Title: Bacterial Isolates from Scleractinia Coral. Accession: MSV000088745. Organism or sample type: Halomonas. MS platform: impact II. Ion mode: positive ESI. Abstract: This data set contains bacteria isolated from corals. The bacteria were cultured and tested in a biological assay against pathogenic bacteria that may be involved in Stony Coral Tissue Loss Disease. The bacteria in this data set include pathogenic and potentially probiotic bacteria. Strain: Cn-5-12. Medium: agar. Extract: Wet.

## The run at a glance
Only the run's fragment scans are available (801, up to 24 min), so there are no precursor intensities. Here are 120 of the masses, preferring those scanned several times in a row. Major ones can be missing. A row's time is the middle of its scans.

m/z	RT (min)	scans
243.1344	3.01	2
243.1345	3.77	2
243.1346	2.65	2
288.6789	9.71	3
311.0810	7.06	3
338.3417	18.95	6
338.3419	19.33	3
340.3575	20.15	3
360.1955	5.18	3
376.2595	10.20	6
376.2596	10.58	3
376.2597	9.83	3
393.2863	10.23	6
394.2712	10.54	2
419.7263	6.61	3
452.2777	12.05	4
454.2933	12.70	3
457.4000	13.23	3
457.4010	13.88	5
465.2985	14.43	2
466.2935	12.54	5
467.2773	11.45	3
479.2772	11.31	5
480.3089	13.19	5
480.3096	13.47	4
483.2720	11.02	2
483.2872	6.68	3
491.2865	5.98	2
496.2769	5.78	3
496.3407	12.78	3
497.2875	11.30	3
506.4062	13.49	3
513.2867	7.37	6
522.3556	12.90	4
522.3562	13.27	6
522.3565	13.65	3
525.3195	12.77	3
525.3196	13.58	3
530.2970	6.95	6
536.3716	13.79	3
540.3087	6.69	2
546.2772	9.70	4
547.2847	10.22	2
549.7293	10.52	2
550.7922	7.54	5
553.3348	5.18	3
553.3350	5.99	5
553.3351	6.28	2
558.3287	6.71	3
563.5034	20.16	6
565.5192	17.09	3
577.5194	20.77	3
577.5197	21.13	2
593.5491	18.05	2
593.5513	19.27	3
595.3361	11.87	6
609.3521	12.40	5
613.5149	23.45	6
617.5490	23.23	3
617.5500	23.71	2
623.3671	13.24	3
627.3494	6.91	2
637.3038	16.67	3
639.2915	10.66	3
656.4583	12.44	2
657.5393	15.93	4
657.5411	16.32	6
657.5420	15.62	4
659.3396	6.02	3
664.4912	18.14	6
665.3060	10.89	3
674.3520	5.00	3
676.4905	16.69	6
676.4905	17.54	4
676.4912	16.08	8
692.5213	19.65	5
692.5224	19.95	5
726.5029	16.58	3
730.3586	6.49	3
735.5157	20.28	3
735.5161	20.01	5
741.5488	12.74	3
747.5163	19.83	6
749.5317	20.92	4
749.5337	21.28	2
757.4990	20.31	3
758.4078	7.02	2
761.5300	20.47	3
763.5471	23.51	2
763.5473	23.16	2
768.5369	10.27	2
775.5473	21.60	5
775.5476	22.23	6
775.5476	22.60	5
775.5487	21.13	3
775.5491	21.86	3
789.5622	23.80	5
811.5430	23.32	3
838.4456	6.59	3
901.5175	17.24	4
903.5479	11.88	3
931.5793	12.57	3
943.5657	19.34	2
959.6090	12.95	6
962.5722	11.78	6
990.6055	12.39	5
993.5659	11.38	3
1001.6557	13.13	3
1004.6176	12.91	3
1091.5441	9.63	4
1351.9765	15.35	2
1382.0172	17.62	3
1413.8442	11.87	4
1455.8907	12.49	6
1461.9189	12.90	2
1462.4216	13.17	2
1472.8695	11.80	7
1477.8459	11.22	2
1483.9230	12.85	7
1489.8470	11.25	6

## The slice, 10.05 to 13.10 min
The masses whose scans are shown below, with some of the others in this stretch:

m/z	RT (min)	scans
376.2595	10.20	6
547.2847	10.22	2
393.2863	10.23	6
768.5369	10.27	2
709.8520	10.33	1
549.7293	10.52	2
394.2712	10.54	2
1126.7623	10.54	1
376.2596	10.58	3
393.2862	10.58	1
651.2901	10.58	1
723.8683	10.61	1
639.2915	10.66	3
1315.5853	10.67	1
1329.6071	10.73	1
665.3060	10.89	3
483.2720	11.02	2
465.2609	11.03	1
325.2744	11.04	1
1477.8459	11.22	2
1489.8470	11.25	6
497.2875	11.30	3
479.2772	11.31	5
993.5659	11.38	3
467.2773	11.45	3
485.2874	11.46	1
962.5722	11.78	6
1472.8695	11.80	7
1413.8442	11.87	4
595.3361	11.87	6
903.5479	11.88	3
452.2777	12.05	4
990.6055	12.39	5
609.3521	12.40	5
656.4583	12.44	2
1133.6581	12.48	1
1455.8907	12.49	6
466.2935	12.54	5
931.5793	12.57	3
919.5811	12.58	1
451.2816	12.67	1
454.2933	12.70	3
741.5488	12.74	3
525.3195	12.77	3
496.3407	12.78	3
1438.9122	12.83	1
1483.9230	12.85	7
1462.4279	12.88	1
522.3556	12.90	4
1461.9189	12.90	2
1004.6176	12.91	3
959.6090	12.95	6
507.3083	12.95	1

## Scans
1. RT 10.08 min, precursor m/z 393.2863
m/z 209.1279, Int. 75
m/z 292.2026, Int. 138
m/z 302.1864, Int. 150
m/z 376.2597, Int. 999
[M+NH4]+ of C21H33N3O3; best candidate, uncertain: CC(C)(C)C(=O)Nc1cc(NC(=O)C(C)(C)C)cc(NC(=O)C(C)(C)C)c1.
Structure candidates for C21H33N3O3 [M+NH4]+, most likely first: CC(C)(C)C(=O)Nc1cc(NC(=O)C(C)(C)C)cc(NC(=O)C(C)(C)C)c1 0.65; N-[3,5-bis(2-methylbutanoylamino)phenyl]-2-methylbutanamide, CCC(C)C(=O)Nc1cc(NC(=O)C(C)CC)cc(NC(=O)C(C)CC)c1 0.05; none of these 0.30
Fragment ions: m/z 209.1279 C11H17N2O2+ loss of C10H20N2O; m/z 292.2026 C16H26N3O2+ loss of C5H11NO; m/z 376.2597 C21H34N3O3+ loss of NH3

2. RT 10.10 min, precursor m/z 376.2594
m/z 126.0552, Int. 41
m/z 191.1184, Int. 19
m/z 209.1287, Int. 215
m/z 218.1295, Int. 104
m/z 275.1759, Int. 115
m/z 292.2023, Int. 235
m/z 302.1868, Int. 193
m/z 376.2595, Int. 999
Comes out with scan 1, and together they fit one molecule, C21H33N3O3, as [M+NH4]+ there and [M+H]+ here. [M+H]+ of C21H33N3O3; best candidate, uncertain: CC(C)(C)C(=O)Nc1cc(NC(=O)C(C)(C)C)cc(NC(=O)C(C)(C)C)c1.
Structure candidates for C21H33N3O3 [M+H]+, most likely first: CC(C)(C)C(=O)Nc1cc(NC(=O)C(C)(C)C)cc(NC(=O)C(C)(C)C)c1 0.69; none of these 0.31
Fragment ions: m/z 126.0552 C6H8NO2+; m/z 191.1184 C11H15N2O+ loss of C10H19NO2; m/z 209.1287 C11H17N2O2+ loss of C10H17NO; m/z 218.1295 C12H16N3O+ loss of C9H18O2; m/z 275.1759 C16H23N2O2+ loss of C5H11NO; m/z 292.2023 C16H26N3O2+ loss of C5H8O; m/z 302.1868 C17H24N3O2+ loss of C4H10O; m/z 376.2595 C21H34N3O3+ (precursor)

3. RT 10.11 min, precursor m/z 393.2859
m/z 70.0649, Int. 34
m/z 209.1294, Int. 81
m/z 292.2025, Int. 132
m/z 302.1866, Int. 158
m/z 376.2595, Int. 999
[M+NH4]+ of C21H33N3O3; best candidate, uncertain: CC(C)(C)C(=O)Nc1cc(NC(=O)C(C)(C)C)cc(NC(=O)C(C)(C)C)c1. Class: Benzene and substituted derivatives.
Structure candidates for C21H33N3O3 [M+NH4]+, most likely first: CC(C)(C)C(=O)Nc1cc(NC(=O)C(C)(C)C)cc(NC(=O)C(C)(C)C)c1 0.64; N-[3,5-bis(2-methylbutanoylamino)phenyl]-2-methylbutanamide, CCC(C)C(=O)Nc1cc(NC(=O)C(C)CC)cc(NC(=O)C(C)CC)c1 0.05; none of these 0.31
Fragment ions: m/z 209.1294 C11H17N2O2+ loss of C10H20N2O; m/z 292.2025 C16H26N3O2+ loss of C5H11NO; m/z 376.2595 C21H34N3O3+ loss of NH3

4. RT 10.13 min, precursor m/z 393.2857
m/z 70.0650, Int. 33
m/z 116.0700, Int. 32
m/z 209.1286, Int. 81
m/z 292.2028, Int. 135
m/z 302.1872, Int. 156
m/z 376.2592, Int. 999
[M+NH4]+ of C21H33N3O3; best candidate, uncertain: CC(C)(C)C(=O)Nc1cc(NC(=O)C(C)(C)C)cc(NC(=O)C(C)(C)C)c1. Class: Benzene and substituted derivatives.
Structure candidates for C21H33N3O3 [M+NH4]+, most likely first: CC(C)(C)C(=O)Nc1cc(NC(=O)C(C)(C)C)cc(NC(=O)C(C)(C)C)c1 0.64; N-[3,5-bis(2-methylbutanoylamino)phenyl]-2-methylbutanamide, CCC(C)C(=O)Nc1cc(NC(=O)C(C)CC)cc(NC(=O)C(C)CC)c1 0.05; none of these 0.31
Fragment ions: m/z 209.1286 C11H17N2O2+ loss of C10H20N2O; m/z 292.2028 C16H26N3O2+ loss of C5H11NO; m/z 302.1872 C19H26O3+•; m/z 376.2592 C21H34N3O3+ loss of NH3

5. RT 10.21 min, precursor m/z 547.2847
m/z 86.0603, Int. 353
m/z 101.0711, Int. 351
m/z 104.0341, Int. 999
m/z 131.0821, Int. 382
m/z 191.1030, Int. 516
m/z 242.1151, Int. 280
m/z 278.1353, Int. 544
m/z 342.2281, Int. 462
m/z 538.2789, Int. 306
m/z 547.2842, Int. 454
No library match. Formula: undetermined. Small ions: 131.0821 C5H11N2O2+, 104.0341 C3H6NO3+, 101.0711 C4H9N2O+, 86.0603 C4H8NO+.

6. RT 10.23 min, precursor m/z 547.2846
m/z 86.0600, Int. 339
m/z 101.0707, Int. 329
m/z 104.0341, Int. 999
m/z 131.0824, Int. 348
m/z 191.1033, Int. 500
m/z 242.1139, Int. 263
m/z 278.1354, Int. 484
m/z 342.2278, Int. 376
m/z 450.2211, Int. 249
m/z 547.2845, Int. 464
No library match. Formula: undetermined. Small ions: 104.0341 C3H6NO3+, 101.0707 C4H9N2O+, 86.0600 C4H8NO+.

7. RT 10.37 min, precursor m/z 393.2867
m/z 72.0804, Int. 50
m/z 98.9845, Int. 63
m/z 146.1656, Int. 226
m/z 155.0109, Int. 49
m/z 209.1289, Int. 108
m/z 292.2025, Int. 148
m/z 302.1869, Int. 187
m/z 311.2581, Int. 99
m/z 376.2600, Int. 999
Best ion formula, uncertain: C21H37N4O3+.
Structure candidates for C21H33N3O3 [M+NH4]+, most likely first: CC(C)(C)C(=O)Nc1cc(NC(=O)C(C)(C)C)cc(NC(=O)C(C)(C)C)c1 0.23; none of these 0.77
Fragment ions: m/z 72.0804 C4H10N+; m/z 146.1656 C7H20N3+; m/z 209.1289 C11H17N2O2+ loss of C10H20N2O; m/z 292.2025 C16H26N3O2+ loss of C5H11NO; m/z 302.1869 C19H26O3+•; m/z 311.2581 C19H35O3+ loss of C2H2N4; m/z 376.2600 C21H34N3O3+ loss of NH3

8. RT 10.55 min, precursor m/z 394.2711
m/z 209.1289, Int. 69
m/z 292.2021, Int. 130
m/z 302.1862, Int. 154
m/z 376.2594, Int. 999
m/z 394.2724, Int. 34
Ion C21H36N3O4+, likely [M+H]+ of C21H35N3O4; structure open.
Structure candidates for C21H35N3O4 [M+H]+, most likely first: CC(C)(C)C(=O)NCC1OC(Cc2cc(CN3CCCCC3)on2)CCC1O (in silico) 0.10; none of these 0.90
Fragment ions: m/z 209.1289 C11H17N2O2+ loss of C10H19NO2; m/z 292.2021 C16H26N3O2+ loss of C5H10O2; m/z 376.2594 C21H34N3O3+ loss of H2O; m/z 394.2724 C21H36N3O4+ (precursor)

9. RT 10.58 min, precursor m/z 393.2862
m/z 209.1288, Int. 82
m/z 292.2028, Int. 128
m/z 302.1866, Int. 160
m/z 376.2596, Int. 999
[M+NH4]+ of C21H33N3O3; best candidate, uncertain: CC(C)(C)C(=O)Nc1cc(NC(=O)C(C)(C)C)cc(NC(=O)C(C)(C)C)c1. Class: Benzene and substituted derivatives.
Structure candidates for C21H33N3O3 [M+NH4]+, most likely first: CC(C)(C)C(=O)Nc1cc(NC(=O)C(C)(C)C)cc(NC(=O)C(C)(C)C)c1 0.65; N-[3,5-bis(2-methylbutanoylamino)phenyl]-2-methylbutanamide, CCC(C)C(=O)Nc1cc(NC(=O)C(C)CC)cc(NC(=O)C(C)CC)c1 0.05; none of these 0.30
Fragment ions: m/z 209.1288 C11H17N2O2+ loss of C10H20N2O; m/z 292.2028 C16H26N3O2+ loss of C5H11NO; m/z 376.2596 C21H34N3O3+ loss of NH3

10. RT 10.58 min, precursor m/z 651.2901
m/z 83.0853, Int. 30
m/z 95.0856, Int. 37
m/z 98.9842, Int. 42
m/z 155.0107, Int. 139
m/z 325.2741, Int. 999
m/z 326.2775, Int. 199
Best ion formula, uncertain: C26H53O14P2+.
Structure candidates for C26H52O14P2 [M+H]+, most likely first: CCCCCCCC=CCCCCCCCC(=O)OCC(O)COP(=O)(O)OCC(O)COP(=O)(O)OCC(O)CO (in silico) 0.15; none of these 0.85
Fragment ions: m/z 98.9842 H4O4P+; m/z 155.0107 C3H8O5P+; m/z 325.2741 C20H37O3+

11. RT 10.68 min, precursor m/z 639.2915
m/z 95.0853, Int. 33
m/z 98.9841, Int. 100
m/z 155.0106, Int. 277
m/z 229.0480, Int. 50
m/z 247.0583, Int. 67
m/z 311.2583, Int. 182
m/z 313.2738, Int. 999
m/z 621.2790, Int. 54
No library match. Candidate ion formulas, none certain: C30H49NaO11P+, score 0.30.

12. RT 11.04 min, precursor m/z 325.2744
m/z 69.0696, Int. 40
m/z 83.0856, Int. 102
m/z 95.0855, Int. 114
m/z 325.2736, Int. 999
Ion C20H37O3+, likely [M+H]+ of C20H36O3; structure open.
Structure candidates for C20H36O3 [M+H]+, most likely first: CC(=O)OC1CCCC2(C)C(C(C)CCCC(C)(C)O)CCC12 0.08; CC(=O)OC1(C(C)CCCC(C)(C)O)CCC2CCCCC21C 0.03; none of these 0.89
Fragment ions: m/z 69.0696 C5H9+; m/z 83.0856 C6H11+; m/z 95.0855 C7H11+; m/z 325.2736 C20H37O3+ (precursor)

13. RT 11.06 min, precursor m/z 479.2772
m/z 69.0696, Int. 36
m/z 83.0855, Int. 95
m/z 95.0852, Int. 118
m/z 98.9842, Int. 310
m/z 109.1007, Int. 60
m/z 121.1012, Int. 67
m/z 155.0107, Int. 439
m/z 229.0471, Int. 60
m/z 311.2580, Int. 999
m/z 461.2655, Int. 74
Probably PA 20:1, C23H43O8P, as [M+H]+.
Fragment ions: m/z 83.0855 C6H11+; m/z 95.0852 C7H11+; m/z 98.9842 H4O4P+; m/z 109.1007 C8H13+; m/z 121.1012 C9H13+; m/z 155.0107 C3H8O5P+; m/z 229.0471 C6H14O7P+; m/z 311.2580 C19H35O3+ loss of C4H9O5P; m/z 461.2655 C23H42O7P+ loss of H2O

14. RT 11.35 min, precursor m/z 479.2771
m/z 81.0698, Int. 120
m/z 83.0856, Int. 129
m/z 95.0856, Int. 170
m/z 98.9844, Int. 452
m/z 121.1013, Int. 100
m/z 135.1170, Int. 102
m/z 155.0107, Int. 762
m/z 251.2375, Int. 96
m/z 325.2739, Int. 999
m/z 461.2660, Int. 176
Ion formula C23H44O8P+; adduct and structure open. Class: Glycerophospholipids.
Fragment ions: m/z 81.0698 C6H9+; m/z 83.0856 C6H11+; m/z 95.0856 C7H11+; m/z 98.9844 H4O4P+; m/z 121.1013 C9H13+; m/z 135.1170 C10H15+; m/z 155.0107 C3H8O5P+; m/z 251.2375 C17H31O+; m/z 325.2739 C20H37O3+ loss of C3H7O5P; m/z 461.2660 C23H42O7P+ loss of H2O

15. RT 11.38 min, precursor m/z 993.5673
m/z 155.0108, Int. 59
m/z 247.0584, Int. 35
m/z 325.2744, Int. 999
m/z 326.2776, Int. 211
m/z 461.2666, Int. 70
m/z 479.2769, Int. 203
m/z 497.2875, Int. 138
A weak lead: LPG 17:1, C23H45O9P, [2M+H]+. Another ion of the same compound would help confirm this.
Fragment ions: m/z 155.0108 C3H8O5P+; m/z 325.2744 C20H37O3+; m/z 461.2666 C23H42O7P+; m/z 479.2769 C23H44O8P+; m/z 497.2875 C23H46O9P+

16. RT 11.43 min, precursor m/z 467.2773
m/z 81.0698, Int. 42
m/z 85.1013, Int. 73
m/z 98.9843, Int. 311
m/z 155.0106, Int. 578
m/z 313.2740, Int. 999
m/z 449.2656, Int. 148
Best ion formula, uncertain: C22H44O8P+. Class: Glycerophospholipids.
Fragment ions: m/z 81.0698 C6H9+; m/z 85.1013 C6H13+; m/z 98.9843 H4O4P+; m/z 155.0106 C3H8O5P+; m/z 313.2740 C19H37O3+ loss of C3H7O5P; m/z 449.2656 C22H42O7P+ loss of H2O

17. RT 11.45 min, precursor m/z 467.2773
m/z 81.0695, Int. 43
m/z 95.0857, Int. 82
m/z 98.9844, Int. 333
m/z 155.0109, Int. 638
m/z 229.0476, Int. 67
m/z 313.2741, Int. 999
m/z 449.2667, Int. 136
Ion formula C22H44O8P+; adduct and structure open. Class: Glycerophospholipids.
Fragment ions: m/z 81.0695 C6H9+; m/z 95.0857 C7H11+; m/z 98.9844 H4O4P+; m/z 155.0109 C3H8O5P+; m/z 229.0476 C6H14O7P+; m/z 313.2741 C19H37O3+ loss of C3H7O5P; m/z 449.2667 C22H42O7P+ loss of H2O

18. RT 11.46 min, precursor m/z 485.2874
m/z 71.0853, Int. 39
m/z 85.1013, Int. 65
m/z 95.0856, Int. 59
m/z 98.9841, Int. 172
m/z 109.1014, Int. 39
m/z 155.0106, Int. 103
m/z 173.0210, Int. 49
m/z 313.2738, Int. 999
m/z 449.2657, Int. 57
A weak lead: LPG 16:0, C22H45O9P, [M+H]+.
Fragment ions: m/z 85.1013 C6H13+; m/z 95.0856 C7H11+; m/z 98.9841 H4O4P+; m/z 155.0106 C3H8O5P+; m/z 173.0210 C3H10O6P+; m/z 313.2738 C19H37O3+ loss of C3H9O6P; m/z 449.2657 C22H42O7P+ loss of 2 H2O

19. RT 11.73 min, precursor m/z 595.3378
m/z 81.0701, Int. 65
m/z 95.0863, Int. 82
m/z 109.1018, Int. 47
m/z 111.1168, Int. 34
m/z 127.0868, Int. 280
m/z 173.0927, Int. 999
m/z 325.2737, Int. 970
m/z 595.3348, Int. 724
Ion C27H52N2O10P+, likely [M+H]+ of C27H51N2O10P; structure open.
Fragment ions: m/z 81.0701 C6H9+; m/z 95.0863 C7H11+; m/z 109.1018 C8H13+; m/z 127.0868 C6H11N2O+; m/z 173.0927 C7H13N2O3+; m/z 325.2737 C20H37O3+; m/z 595.3348 C27H52N2O10P+ (precursor)

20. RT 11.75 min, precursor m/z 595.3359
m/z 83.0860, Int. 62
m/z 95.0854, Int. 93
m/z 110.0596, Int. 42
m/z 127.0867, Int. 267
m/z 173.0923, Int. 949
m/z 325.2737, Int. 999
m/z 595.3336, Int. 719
Ion C27H52N2O10P+, likely [M+H]+ of C27H51N2O10P; structure open.
Fragment ions: m/z 83.0860 C6H11+; m/z 95.0854 C7H11+; m/z 110.0596 C6H8NO+; m/z 127.0867 C6H11N2O+; m/z 173.0923 C7H13N2O3+; m/z 325.2737 C20H37O3+; m/z 595.3336 C27H52N2O10P+ (precursor)

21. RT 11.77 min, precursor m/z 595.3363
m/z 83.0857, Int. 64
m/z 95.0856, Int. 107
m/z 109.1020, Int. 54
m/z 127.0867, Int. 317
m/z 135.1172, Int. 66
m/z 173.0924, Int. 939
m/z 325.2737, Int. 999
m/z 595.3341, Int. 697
Ion C27H52N2O10P+, likely [M+H]+ of C27H51N2O10P; structure open.
Fragment ions: m/z 83.0857 C6H11+; m/z 95.0856 C7H11+; m/z 109.1020 C8H13+; m/z 127.0867 C6H11N2O+; m/z 135.1172 C10H15+; m/z 173.0924 C7H13N2O3+; m/z 325.2737 C20H37O3+; m/z 595.3341 C27H52N2O10P+ (precursor)

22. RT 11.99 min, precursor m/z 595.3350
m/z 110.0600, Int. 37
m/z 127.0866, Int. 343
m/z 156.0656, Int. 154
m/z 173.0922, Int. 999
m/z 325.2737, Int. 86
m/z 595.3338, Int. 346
Ion C27H52N2O10P+, likely [M+H]+ of C27H51N2O10P; structure open.
Fragment ions: m/z 127.0866 C6H11N2O+; m/z 156.0656 C7H10NO3+; m/z 173.0922 C7H13N2O3+; m/z 325.2737 C20H37O3+; m/z 595.3338 C27H52N2O10P+ (precursor)

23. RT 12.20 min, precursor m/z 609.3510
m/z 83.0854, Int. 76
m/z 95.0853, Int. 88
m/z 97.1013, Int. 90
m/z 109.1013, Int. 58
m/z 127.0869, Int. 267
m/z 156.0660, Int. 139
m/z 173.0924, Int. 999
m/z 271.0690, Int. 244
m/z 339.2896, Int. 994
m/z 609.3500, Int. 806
Ion C28H54N2O10P+, likely [M+H]+ of C28H53N2O10P; structure open.
Structure candidates for C28H53N2O10P [M+H]+, most likely first: CCCCCCCCC=CCCCCCCCC(=O)OCC(O)COP(=O)(O)OCCNC(=O)CCC(N)C(=O)O (in silico) 0.14; none of these 0.86
Fragment ions: m/z 83.0854 C6H11+; m/z 95.0853 C7H11+; m/z 97.1013 C7H13+; m/z 109.1013 C8H13+; m/z 127.0869 C6H11N2O+; m/z 156.0660 C7H10NO3+; m/z 173.0924 C7H13N2O3+; m/z 271.0690 C7H16N2O7P+; m/z 339.2896 C21H39O3+; m/z 609.3500 C28H54N2O10P+ (precursor)

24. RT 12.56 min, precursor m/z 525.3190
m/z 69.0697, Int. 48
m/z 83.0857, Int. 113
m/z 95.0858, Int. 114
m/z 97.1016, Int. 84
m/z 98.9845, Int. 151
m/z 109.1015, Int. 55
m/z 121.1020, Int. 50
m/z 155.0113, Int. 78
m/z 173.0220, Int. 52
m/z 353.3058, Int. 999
A weak lead: LPG 19:1, C25H49O9P, [M+H]+.
Fragment ions: m/z 69.0697 C5H9+; m/z 83.0857 C6H11+; m/z 95.0858 C7H11+; m/z 97.1016 C7H13+; m/z 98.9845 H4O4P+; m/z 109.1015 C8H13+; m/z 121.1020 C9H13+; m/z 155.0113 C3H8O5P+; m/z 173.0220 C3H10O6P+; m/z 353.3058 C22H41O3+ loss of C3H9O6P

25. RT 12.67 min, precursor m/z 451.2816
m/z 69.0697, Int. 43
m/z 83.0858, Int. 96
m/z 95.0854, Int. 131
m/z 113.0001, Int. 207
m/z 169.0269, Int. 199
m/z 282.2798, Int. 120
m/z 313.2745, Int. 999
Best ion formula, uncertain: C22H44O7P+.
Structure candidates for C22H43O7P [M+H]+, most likely first: CCCCCCCCC=CCCCCCCCC(=O)OCC(O)COP(=O)(O)OC 0.39; none of these 0.61
Fragment ions: m/z 69.0697 C5H9+; m/z 83.0858 C6H11+; m/z 95.0854 C7H11+; m/z 113.0001 CH6O4P+; m/z 169.0269 C4H10O5P+; m/z 313.2745 C19H37O3+ loss of C3H7O4P

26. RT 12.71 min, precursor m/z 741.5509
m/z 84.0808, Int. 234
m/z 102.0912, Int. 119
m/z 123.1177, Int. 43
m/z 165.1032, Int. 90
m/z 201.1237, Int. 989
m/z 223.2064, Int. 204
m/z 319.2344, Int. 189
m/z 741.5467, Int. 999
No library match. Formula: undetermined. Small ions: 102.0912 C5H12NO+, 84.0808 C5H10N+.

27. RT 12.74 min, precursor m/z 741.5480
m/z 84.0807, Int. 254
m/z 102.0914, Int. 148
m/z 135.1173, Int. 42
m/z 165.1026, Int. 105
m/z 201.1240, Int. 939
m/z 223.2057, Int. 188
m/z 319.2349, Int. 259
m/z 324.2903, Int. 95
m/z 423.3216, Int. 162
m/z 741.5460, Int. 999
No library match. Formula: undetermined. Small ions: 165.1026 C9H13N2O+, 102.0914 C5H12NO+, 84.0807 C5H10N+.

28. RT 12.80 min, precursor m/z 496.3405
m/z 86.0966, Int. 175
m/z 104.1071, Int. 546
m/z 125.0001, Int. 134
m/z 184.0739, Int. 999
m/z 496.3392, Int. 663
Fragments are those of a lysophosphatidylcholine. Mass fits LPC 16:0, C24H50NO7P, as [M+H]+. The spectrum gives chain length, not branching or attachment site.
Fragment ions: m/z 86.0966 C5H12N+; m/z 104.1071 C5H14NO+; m/z 125.0001 C2H6O4P+; m/z 184.0739 C5H15NO4P+; m/z 496.3392 C24H51NO7P+ (precursor)

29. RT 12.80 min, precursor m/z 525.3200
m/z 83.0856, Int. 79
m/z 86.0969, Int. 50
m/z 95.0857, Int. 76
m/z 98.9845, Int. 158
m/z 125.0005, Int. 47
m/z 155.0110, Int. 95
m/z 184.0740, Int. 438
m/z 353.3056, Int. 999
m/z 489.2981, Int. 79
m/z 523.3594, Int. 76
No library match. Formula: undetermined. Small ions: 95.0857 C7H11+, 83.0856 C6H11+.

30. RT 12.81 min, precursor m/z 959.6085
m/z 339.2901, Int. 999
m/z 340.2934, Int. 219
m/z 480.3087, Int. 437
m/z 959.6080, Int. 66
Best ion formula, uncertain: C46H93N2O14P2+. Class: Glycerophospholipids.
Fragment ions: m/z 339.2901 C21H39O3+; m/z 480.3087 C23H47NO7P+; m/z 959.6080 C46H93N2O14P2+ (precursor)

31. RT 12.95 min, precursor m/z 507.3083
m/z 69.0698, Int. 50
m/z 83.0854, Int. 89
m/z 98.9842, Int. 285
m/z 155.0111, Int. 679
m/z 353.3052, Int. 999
Best ion formula, uncertain: C25H48O8P+. Class: Glycerophospholipids.
Fragment ions: m/z 69.0698 C5H9+; m/z 83.0854 C6H11+; m/z 98.9842 H4O4P+; m/z 155.0111 C3H8O5P+; m/z 353.3052 C22H41O3+ loss of C3H7O5P

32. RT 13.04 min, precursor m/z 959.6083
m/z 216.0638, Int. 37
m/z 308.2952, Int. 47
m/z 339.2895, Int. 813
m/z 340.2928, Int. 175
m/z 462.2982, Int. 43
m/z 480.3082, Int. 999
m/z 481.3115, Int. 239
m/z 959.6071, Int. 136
Ion formula C46H93N2O14P2+; adduct and structure open. Class: Glycerophospholipids.
Fragment ions: m/z 308.2952 C20H38NO+; m/z 339.2895 C21H39O3+; m/z 462.2982 C23H45NO6P+; m/z 480.3082 C23H47NO7P+; m/z 959.6071 C46H93N2O14P2+ (precursor)

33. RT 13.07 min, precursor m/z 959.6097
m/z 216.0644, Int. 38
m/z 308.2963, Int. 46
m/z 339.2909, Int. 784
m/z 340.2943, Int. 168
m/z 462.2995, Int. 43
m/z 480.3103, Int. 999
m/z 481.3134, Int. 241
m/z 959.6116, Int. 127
Ion formula C46H93N2O14P2+; adduct and structure open.

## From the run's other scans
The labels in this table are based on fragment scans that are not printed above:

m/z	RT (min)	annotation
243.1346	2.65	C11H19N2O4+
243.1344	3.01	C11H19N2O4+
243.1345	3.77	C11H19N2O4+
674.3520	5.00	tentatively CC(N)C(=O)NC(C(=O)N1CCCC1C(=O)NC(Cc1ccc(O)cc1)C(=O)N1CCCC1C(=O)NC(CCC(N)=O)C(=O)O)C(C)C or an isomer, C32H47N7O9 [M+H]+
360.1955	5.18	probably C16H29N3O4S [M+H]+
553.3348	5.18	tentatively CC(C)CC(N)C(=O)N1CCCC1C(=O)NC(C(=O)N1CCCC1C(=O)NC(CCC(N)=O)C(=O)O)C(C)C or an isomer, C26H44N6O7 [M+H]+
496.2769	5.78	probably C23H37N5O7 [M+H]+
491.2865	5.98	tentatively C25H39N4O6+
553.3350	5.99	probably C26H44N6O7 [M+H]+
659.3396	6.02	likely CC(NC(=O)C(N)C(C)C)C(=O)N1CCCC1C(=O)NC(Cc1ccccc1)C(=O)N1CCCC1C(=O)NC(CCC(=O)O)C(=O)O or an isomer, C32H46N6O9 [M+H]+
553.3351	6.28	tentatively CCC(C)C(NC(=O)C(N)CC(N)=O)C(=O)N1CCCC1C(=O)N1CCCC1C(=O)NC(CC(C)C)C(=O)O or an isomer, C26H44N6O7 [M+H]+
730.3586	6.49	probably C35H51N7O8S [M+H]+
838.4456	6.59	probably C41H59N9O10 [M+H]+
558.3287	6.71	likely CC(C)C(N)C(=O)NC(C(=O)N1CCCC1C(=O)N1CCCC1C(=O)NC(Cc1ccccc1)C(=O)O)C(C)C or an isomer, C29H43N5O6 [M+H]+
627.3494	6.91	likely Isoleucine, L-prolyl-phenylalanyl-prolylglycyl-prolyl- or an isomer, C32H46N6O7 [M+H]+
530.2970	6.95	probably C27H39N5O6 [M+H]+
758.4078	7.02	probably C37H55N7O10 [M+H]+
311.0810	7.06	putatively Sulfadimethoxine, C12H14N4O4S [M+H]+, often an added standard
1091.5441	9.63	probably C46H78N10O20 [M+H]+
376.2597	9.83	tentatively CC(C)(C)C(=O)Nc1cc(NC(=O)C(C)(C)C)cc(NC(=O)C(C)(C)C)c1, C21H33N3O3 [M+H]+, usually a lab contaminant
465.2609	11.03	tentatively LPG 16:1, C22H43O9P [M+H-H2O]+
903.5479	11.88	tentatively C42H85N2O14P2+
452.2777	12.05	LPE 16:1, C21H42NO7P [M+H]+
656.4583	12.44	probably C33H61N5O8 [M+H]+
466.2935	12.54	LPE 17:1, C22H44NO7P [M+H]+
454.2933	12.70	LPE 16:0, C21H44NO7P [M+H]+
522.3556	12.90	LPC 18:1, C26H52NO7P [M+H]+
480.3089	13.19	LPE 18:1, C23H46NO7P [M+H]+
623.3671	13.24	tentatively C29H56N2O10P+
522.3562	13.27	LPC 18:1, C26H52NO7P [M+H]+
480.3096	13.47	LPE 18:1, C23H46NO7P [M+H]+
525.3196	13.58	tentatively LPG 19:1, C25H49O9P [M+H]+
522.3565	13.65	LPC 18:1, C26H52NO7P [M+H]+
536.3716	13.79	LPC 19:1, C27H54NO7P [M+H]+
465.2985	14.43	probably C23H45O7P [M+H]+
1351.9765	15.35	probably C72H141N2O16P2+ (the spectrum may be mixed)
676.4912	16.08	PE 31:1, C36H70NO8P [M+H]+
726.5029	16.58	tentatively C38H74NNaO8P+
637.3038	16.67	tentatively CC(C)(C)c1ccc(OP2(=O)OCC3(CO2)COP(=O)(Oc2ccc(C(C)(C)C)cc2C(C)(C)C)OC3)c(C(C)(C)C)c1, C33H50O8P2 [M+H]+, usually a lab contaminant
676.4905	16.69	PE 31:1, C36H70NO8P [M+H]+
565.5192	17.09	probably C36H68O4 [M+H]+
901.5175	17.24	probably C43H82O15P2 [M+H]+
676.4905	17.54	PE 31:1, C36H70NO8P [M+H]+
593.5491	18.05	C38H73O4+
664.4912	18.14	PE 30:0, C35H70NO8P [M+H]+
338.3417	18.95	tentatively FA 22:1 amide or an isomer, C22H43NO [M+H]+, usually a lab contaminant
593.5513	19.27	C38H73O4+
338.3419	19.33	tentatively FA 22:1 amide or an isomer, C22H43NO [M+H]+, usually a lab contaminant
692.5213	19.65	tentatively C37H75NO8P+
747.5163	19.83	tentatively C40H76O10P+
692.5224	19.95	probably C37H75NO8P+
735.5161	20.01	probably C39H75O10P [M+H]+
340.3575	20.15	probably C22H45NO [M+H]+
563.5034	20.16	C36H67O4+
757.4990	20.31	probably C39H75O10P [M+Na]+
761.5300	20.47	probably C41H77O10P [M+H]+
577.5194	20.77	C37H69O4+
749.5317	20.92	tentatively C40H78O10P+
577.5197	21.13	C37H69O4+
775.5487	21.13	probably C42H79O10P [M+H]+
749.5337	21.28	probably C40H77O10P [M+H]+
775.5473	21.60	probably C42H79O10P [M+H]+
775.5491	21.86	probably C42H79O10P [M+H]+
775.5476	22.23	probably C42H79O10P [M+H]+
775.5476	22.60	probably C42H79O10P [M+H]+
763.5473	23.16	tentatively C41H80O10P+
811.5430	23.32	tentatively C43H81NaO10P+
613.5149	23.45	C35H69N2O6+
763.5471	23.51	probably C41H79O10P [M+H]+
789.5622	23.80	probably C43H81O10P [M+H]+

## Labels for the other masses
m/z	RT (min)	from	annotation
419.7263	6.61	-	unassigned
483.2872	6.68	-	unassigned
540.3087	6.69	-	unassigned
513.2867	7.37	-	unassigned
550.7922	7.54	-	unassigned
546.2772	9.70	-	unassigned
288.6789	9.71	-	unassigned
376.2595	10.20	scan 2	tentatively CC(C)(C)C(=O)Nc1cc(NC(=O)C(C)(C)C)cc(NC(=O)C(C)(C)C)c1, C21H33N3O3 [M+H]+, usually a lab contaminant
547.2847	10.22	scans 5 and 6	unassigned
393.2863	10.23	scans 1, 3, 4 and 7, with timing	probably [M+NH4]+ of the molecule that gives 376.2595 (C21H33N3O3), usually a lab contaminant
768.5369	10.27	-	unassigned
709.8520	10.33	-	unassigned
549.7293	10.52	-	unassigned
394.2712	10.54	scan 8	probably C21H35N3O4 [M+H]+
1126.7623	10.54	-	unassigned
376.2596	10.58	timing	probably [M+H]+ of the molecule that gives 393.2862 (C21H33N3O3), usually a lab contaminant
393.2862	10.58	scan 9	tentatively CC(C)(C)C(=O)Nc1cc(NC(=O)C(C)(C)C)cc(NC(=O)C(C)(C)C)c1, C21H33N3O3 [M+NH4]+, usually a lab contaminant
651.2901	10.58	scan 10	tentatively C26H53O14P2+
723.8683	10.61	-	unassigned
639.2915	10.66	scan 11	unassigned
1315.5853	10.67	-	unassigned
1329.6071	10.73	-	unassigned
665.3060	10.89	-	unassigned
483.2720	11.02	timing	probably [M+H]+ of the molecule that gives 465.2609 (tentatively LPG 16:1)
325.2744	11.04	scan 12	probably C20H36O3 [M+H]+
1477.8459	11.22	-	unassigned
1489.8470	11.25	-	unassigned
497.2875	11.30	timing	probably [M+H]+ of the molecule that gives 993.5659 (tentatively LPG 17:1)
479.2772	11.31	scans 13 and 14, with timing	likely PA 20:1, C23H43O8P [M+H]+, though it may just be [M+H-H2O]+ of the molecule that gives 993.5659 (tentatively LPG 17:1)
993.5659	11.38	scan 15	tentatively LPG 17:1, C23H45O9P [2M+H]+
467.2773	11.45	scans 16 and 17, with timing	probably [M+H-H2O]+ of the molecule that gives 485.2874 (tentatively LPG 16:0)
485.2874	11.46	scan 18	tentatively LPG 16:0, C22H45O9P [M+H]+
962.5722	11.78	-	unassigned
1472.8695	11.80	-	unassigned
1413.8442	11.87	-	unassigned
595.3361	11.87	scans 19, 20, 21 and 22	probably C27H51N2O10P [M+H]+
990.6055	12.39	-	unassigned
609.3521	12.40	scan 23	probably C28H53N2O10P [M+H]+
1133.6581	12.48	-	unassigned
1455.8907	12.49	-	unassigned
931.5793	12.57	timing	probably [2M+H]+ of the molecule that gives 466.2935 (LPE 17:1)
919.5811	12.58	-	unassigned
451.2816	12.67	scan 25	tentatively C22H44O7P+
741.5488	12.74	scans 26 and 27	unassigned
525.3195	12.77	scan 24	tentatively LPG 19:1, C25H49O9P [M+H]+
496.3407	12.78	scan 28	LPC 16:0, C24H50NO7P [M+H]+
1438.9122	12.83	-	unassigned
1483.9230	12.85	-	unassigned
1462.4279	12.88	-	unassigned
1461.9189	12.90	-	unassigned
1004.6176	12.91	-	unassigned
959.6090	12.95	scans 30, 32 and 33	tentatively C46H93N2O14P2+
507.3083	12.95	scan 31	tentatively C25H48O8P+
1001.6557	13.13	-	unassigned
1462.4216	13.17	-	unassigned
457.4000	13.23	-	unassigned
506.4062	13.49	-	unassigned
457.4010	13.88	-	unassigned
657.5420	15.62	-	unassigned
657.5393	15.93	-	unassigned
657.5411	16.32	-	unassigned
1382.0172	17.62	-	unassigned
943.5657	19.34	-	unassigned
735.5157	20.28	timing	probably [M+H]+ of the molecule that gives 757.4990 (C39H75O10P)
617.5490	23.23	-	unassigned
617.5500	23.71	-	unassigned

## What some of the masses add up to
- At 10.20 min, 2 masses probably come from one molecule, tentatively CC(C)(C)C(=O)Nc1cc(NC(=O)C(C)(C)C)cc(NC(=O)C(C)(C)C)c1 (C21H33N3O3), usually a lab contaminant: 376.2595 [M+H]+ and 393.2863 [M+NH4]+.
- At 10.58 min, 2 masses probably come from one molecule, tentatively CC(C)(C)C(=O)Nc1cc(NC(=O)C(C)(C)C)cc(NC(=O)C(C)(C)C)c1 (C21H33N3O3), usually a lab contaminant: 393.2862 [M+NH4]+ and 376.2596 [M+H]+.
- At 11.03 min, 2 masses probably come from one molecule, tentatively LPG 16:1 (C22H43O9P): 465.2609 [M+H-H2O]+ and 483.2720 [M+H]+.
- At 11.38 min, 2 masses probably come from one molecule, tentatively LPG 17:1 (C23H45O9P): 993.5659 [2M+H]+ and 497.2875 [M+H]+.
- At 11.46 min, 2 masses probably come from one molecule, tentatively LPG 16:0 (C22H45O9P): 485.2874 [M+H]+ and 467.2773 [M+H-H2O]+.
- At 12.54 min, 2 masses probably come from one molecule, LPE 17:1 (C22H44NO7P): 466.2935 [M+H]+ and 931.5793 [2M+H]+.
- At 20.31 min, 2 masses probably come from one molecule, C39H75O10P: 757.4990 [M+Na]+ and 735.5157 [M+H]+.